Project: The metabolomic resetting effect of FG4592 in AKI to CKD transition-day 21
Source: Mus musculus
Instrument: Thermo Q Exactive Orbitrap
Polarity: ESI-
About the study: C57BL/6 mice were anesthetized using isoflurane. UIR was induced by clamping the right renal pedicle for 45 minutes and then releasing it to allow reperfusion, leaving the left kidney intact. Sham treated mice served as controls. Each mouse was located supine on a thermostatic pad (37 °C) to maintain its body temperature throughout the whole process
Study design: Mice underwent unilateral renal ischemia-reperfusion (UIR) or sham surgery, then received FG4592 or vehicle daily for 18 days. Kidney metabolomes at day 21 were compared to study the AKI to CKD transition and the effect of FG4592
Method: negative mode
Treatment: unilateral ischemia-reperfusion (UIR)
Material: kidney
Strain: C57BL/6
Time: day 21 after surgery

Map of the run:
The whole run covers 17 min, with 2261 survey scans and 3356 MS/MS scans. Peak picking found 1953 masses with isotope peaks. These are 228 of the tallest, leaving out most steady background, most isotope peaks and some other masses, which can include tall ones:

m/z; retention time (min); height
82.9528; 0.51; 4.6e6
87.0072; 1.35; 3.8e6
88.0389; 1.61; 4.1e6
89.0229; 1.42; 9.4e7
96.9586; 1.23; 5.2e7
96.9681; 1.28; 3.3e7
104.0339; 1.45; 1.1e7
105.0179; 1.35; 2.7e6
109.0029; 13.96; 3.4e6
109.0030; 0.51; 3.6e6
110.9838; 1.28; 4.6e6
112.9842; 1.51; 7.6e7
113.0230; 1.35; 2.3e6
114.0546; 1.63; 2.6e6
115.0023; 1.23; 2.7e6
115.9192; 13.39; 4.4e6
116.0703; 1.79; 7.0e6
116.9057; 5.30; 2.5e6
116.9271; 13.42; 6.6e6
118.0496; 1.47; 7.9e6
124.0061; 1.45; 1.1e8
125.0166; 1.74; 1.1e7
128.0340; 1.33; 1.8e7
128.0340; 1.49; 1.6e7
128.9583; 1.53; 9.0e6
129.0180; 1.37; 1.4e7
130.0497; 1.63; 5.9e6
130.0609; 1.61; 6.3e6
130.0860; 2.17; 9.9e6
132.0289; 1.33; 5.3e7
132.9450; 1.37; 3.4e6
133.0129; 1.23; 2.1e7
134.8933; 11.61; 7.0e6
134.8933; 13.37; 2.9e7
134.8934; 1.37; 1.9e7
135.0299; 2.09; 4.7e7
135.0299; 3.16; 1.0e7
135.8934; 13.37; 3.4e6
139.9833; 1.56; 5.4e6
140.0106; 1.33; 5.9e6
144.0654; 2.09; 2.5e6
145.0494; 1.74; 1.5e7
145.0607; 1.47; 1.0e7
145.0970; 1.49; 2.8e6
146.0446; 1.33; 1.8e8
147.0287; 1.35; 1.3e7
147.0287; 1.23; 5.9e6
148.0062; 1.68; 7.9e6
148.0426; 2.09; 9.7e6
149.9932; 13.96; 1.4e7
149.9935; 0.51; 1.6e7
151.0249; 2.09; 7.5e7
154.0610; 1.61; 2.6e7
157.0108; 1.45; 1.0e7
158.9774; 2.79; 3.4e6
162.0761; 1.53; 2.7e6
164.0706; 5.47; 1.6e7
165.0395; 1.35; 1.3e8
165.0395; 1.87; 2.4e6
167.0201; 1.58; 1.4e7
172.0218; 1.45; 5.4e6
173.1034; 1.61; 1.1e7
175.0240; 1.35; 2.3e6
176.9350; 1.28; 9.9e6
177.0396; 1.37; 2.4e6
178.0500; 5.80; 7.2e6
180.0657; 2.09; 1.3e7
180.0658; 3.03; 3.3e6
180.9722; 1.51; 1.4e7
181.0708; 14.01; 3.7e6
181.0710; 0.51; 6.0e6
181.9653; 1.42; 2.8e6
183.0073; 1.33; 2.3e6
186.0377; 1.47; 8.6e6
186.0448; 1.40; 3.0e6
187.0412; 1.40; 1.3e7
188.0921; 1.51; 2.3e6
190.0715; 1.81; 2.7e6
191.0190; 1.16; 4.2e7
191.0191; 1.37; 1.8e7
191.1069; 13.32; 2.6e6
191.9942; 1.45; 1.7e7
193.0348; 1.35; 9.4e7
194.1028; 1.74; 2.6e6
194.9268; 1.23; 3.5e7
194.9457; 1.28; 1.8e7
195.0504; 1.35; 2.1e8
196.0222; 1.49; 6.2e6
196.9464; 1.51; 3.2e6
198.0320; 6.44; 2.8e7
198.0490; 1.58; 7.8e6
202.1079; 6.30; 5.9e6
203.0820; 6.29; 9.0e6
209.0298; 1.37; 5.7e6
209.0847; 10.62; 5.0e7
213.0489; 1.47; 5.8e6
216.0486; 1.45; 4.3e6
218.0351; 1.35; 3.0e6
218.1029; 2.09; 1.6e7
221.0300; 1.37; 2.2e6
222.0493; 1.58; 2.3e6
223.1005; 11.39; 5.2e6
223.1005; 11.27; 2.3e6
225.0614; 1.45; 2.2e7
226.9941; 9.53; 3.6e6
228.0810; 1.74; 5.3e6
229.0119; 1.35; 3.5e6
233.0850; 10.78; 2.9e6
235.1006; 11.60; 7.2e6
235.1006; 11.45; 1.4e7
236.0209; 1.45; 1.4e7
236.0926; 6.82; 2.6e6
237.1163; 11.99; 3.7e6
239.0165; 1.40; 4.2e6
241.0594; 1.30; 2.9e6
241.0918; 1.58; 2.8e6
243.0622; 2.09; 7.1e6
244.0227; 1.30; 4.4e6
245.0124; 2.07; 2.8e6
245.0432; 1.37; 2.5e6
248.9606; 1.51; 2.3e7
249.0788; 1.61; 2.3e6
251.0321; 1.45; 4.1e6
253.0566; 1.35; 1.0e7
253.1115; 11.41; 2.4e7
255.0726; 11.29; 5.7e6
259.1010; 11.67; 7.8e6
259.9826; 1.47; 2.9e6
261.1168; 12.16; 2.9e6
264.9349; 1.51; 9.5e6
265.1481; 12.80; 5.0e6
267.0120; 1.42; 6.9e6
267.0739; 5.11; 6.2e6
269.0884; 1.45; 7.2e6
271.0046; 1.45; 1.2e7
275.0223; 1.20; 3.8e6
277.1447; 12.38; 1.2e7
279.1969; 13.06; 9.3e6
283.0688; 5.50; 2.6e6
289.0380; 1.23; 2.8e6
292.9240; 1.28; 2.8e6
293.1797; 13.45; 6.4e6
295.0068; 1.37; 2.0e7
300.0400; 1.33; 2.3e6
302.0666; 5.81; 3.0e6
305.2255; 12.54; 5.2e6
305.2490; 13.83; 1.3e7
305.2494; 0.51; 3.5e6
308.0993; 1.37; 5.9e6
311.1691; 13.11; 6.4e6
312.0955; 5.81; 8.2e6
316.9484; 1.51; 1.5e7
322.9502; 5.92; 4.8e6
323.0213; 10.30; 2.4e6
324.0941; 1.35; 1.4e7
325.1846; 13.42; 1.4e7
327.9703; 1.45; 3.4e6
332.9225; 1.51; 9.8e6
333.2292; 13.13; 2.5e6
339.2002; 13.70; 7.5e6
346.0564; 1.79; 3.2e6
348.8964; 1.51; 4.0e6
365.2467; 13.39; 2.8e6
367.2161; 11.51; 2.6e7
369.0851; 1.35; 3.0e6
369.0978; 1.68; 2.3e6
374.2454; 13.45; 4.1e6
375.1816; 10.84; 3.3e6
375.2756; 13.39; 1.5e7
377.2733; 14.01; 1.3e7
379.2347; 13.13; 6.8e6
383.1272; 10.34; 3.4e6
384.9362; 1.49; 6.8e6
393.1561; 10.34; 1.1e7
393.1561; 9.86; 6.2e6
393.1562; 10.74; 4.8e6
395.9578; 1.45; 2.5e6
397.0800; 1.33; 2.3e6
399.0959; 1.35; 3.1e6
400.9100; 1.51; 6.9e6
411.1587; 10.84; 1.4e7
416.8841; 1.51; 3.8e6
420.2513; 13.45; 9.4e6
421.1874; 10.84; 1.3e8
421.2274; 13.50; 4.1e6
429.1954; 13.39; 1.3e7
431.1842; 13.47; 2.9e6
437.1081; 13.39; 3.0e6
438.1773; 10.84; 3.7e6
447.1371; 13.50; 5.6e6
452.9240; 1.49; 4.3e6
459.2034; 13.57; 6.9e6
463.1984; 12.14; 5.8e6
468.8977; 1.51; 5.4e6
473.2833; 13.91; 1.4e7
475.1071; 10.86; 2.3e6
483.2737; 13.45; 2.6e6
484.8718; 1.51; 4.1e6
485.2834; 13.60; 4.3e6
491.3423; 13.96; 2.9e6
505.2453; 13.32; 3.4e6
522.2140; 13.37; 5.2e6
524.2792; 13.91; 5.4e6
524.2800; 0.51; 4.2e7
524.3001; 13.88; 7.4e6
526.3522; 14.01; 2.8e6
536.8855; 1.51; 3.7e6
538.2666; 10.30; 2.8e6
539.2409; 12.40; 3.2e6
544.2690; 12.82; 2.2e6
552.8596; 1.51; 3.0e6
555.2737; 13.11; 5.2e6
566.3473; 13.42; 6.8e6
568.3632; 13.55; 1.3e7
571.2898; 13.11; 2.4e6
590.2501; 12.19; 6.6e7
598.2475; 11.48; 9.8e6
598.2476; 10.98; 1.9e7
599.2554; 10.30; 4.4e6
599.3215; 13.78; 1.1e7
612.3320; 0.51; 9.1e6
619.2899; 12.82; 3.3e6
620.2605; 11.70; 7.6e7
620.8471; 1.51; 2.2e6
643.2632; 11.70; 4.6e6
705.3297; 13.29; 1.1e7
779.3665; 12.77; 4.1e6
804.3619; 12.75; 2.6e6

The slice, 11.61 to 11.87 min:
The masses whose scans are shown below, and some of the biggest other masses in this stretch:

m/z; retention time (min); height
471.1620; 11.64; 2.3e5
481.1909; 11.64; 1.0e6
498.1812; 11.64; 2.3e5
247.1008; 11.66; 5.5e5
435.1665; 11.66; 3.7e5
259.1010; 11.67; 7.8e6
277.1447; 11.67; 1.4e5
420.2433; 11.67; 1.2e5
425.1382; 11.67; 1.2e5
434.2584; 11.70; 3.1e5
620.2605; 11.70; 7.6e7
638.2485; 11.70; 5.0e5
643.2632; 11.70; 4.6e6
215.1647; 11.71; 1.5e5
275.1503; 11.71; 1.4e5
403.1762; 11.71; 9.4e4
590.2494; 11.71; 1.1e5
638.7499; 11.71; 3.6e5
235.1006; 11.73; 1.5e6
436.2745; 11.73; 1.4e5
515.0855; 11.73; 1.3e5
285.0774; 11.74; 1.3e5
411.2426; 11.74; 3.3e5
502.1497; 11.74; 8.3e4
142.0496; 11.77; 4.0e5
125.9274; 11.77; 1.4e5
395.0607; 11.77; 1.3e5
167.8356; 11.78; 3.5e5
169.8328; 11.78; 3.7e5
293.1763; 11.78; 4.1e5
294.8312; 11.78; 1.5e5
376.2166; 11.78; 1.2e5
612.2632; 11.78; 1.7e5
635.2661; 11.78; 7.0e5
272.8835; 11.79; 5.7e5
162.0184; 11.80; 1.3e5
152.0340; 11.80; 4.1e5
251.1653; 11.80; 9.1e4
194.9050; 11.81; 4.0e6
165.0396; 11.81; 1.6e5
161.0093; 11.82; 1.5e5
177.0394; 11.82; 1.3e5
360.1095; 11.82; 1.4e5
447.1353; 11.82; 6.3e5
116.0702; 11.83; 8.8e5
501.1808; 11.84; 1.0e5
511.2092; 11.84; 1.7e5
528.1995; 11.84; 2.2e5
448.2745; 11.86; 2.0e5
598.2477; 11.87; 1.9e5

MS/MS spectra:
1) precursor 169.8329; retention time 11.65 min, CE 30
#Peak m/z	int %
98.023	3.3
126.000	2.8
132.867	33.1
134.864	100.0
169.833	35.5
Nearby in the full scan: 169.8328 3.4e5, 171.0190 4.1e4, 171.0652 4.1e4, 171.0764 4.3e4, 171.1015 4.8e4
Likely inorganic or metal-containing ion.

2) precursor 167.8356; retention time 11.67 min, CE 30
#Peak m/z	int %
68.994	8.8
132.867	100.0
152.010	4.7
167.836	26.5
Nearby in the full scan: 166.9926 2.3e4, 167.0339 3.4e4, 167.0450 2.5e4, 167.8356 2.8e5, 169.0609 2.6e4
Likely inorganic or metal-containing ion.

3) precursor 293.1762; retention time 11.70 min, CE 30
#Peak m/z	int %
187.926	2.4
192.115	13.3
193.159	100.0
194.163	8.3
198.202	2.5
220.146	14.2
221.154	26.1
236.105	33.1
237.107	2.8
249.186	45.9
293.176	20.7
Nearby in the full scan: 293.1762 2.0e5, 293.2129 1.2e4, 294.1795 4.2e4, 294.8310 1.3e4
Likely formula C17H26O4 ([M-H]-, ion C17H25O4-).
Peaks:
  193.159 C13H21O-
  221.154 C14H21O2- (C3H4O2 lost)
  249.186 C16H25O2- (CO2 lost)
  293.176 C17H25O4- (precursor)

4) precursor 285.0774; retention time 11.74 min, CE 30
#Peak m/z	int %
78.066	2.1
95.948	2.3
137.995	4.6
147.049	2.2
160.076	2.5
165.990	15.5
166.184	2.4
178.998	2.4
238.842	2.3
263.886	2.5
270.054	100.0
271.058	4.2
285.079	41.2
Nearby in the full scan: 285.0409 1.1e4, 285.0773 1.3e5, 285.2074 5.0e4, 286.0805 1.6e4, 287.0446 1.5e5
Likely iron adduct ion: FeC13H20NONa-.

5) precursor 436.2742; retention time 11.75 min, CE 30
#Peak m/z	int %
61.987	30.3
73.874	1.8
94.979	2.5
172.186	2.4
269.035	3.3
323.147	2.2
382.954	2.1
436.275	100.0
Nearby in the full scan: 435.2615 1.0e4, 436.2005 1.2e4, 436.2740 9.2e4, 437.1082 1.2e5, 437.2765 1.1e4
Candidate ion formulas, none certain: C21H42NO6S-, score 0.10. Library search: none.

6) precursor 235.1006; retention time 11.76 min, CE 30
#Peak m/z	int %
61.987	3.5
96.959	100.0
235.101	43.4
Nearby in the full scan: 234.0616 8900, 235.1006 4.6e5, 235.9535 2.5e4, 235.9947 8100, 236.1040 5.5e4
Tentative composition C10H19O4S-.
Peaks:
  96.959 HO4S-
  235.101 C10H19O4S- (precursor)

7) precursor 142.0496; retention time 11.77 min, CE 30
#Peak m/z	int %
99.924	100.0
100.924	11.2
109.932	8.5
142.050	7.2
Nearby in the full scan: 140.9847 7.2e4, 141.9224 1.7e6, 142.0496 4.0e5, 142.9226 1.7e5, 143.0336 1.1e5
Likely inorganic or metal-containing ion. The spectrum may be mixed.

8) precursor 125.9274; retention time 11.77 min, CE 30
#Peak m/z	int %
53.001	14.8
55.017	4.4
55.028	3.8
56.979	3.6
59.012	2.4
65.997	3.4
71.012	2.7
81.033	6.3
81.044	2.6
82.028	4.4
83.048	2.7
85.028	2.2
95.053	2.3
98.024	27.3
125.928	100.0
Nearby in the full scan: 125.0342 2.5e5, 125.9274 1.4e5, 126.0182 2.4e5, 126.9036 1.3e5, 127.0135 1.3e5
No confident formula. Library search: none. The spectrum may be mixed.

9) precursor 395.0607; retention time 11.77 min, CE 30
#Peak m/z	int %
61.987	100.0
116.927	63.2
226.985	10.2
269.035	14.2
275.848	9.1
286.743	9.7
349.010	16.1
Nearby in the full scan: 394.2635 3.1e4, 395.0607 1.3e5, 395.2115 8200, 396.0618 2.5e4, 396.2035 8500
Likely inorganic or metal-containing ion.

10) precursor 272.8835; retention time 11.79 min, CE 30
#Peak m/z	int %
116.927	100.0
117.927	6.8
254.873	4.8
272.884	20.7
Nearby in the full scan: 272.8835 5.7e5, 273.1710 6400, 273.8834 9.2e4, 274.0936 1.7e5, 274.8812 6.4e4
Likely inorganic or metal-containing ion.

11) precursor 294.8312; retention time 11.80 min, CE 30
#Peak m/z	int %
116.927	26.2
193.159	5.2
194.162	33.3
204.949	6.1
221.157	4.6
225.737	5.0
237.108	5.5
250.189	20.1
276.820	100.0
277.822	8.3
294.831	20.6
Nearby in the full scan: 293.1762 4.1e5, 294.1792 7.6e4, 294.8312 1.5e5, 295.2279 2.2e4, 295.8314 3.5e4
Likely inorganic or metal-containing ion.

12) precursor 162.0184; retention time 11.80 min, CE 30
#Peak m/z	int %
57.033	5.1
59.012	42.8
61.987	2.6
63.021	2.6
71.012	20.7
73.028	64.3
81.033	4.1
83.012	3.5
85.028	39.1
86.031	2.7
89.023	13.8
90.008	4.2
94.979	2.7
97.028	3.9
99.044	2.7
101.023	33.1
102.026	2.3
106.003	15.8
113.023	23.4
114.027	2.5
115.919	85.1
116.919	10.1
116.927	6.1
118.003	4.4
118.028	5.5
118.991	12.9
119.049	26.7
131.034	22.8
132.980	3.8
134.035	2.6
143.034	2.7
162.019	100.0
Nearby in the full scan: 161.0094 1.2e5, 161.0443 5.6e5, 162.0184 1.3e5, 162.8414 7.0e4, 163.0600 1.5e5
No confident formula. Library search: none. The spectrum may be mixed.

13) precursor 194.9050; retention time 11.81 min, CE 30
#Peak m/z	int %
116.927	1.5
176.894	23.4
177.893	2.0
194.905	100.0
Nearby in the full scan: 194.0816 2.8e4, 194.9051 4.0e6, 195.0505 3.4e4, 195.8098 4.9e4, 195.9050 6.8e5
Likely inorganic or metal-containing ion.

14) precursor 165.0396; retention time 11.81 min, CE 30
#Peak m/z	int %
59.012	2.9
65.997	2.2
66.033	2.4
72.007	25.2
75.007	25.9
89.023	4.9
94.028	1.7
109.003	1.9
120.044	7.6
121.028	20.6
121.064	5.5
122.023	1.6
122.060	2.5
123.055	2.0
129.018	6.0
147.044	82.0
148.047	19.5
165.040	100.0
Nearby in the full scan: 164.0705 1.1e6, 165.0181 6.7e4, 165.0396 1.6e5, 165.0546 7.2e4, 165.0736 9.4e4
Ion formula C5H9O6-; adduct and structure open. The spectrum may be mixed.

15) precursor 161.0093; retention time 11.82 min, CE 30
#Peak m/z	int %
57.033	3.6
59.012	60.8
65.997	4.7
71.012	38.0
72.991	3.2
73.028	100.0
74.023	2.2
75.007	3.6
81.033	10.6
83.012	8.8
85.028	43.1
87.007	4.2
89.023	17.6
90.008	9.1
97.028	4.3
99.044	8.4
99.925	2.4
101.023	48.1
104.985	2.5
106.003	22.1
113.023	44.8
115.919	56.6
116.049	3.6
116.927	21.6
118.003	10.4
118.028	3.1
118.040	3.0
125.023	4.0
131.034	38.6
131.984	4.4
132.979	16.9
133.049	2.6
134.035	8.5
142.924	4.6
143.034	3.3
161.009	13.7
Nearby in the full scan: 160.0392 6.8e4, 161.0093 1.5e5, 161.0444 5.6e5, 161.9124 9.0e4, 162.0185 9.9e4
Low-mass fragments fit 89.023 C3H5O3-, 73.028 C3H5O2-, 71.012 C3H3O2-, 59.012 C2H3O2-. Commonly read as 89.023 (lactate), though other structures fit. No confident formula. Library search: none. The spectrum may be mixed.

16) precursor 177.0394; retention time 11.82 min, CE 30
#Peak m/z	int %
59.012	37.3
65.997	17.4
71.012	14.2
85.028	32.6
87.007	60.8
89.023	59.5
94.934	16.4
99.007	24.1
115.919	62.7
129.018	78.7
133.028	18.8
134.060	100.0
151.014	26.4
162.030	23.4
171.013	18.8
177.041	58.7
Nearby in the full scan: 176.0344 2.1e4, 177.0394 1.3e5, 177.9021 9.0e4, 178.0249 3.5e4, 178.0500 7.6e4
Ion formula C6H9O6-; adduct and structure open.
Peaks:
  59.012 C2H3O2-
  71.012 C3H3O2-
  85.028 C4H5O2- (C2H4O4 lost)
  87.007 C3H3O3- (C3H6O3 lost)
  89.023 C3H5O3- (C3H4O3 lost)
  99.007 C4H3O3- (C2H6O3 lost)
  129.018 C5H5O4- (CH4O2 lost)
  177.041 C6H9O6- (precursor)

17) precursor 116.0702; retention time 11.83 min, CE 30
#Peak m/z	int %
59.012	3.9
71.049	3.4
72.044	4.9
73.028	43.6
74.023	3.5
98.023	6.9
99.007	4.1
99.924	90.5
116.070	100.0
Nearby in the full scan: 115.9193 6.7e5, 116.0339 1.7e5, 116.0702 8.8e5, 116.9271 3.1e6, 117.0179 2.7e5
Ion formula C5H10NO2-; adduct and structure open. The spectrum may be mixed.

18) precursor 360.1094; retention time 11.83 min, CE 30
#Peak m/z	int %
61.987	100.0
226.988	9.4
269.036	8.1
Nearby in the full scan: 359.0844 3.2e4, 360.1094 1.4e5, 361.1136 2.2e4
Candidate ion formulas, none certain: C15H22NO7S-, score 0.09. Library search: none.

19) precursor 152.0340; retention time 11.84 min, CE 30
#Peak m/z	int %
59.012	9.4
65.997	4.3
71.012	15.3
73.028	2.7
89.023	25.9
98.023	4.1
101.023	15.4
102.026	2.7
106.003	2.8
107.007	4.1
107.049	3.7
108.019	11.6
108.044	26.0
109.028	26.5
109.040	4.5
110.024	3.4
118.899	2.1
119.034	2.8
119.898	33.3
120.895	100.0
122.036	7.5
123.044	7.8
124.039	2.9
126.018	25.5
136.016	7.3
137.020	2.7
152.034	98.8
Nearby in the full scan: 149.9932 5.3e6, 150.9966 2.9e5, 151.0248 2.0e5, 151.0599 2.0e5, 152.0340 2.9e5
Tentative composition C7H6NO3-.

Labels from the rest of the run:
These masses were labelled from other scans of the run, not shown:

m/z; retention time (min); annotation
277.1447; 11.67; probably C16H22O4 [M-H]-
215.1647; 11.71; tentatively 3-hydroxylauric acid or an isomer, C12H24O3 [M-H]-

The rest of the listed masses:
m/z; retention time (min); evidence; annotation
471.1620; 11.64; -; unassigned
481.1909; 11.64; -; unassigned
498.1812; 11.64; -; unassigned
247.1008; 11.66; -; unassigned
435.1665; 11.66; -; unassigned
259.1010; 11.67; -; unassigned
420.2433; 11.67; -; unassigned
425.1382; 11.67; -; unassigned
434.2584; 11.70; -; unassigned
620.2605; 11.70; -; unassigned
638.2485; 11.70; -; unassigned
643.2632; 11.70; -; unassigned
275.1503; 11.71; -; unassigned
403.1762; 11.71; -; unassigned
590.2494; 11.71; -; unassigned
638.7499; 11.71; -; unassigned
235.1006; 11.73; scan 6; tentatively C10H19O4S-
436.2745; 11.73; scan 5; unassigned
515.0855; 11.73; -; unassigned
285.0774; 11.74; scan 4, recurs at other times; probably an iron adduct ion (perhaps background, or a peak's tail)
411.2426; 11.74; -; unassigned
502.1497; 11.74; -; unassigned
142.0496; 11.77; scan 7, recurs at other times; probably an inorganic or metal-containing ion (perhaps background, or a peak's tail)
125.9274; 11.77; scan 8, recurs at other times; unassigned (perhaps background, or a peak's tail)
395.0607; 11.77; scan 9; probably an inorganic or metal-containing ion
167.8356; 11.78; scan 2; probably an inorganic or metal-containing ion
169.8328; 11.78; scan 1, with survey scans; probably an isotope peak of 167.8356
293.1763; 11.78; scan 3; probably C17H26O4 [M-H]-
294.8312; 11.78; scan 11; probably an inorganic or metal-containing ion
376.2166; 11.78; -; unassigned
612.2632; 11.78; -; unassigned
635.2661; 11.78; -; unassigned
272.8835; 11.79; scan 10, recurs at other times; probably an inorganic or metal-containing ion (perhaps background, or a peak's tail)
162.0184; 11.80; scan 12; unassigned
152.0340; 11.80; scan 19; tentatively C7H6NO3-
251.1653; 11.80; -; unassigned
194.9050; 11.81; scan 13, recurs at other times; probably an inorganic or metal-containing ion (perhaps background, or a peak's tail)
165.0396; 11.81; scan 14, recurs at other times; probably C5H9O6- (the spectrum may be mixed) (perhaps background, or a peak's tail)
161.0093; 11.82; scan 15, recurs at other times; unassigned (perhaps background, or a peak's tail)
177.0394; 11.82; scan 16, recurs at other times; C6H9O6- (perhaps background, or a peak's tail)
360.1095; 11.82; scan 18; unassigned
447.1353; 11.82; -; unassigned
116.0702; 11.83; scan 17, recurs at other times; probably C5H10NO2- (the spectrum may be mixed) (perhaps background, or a peak's tail)
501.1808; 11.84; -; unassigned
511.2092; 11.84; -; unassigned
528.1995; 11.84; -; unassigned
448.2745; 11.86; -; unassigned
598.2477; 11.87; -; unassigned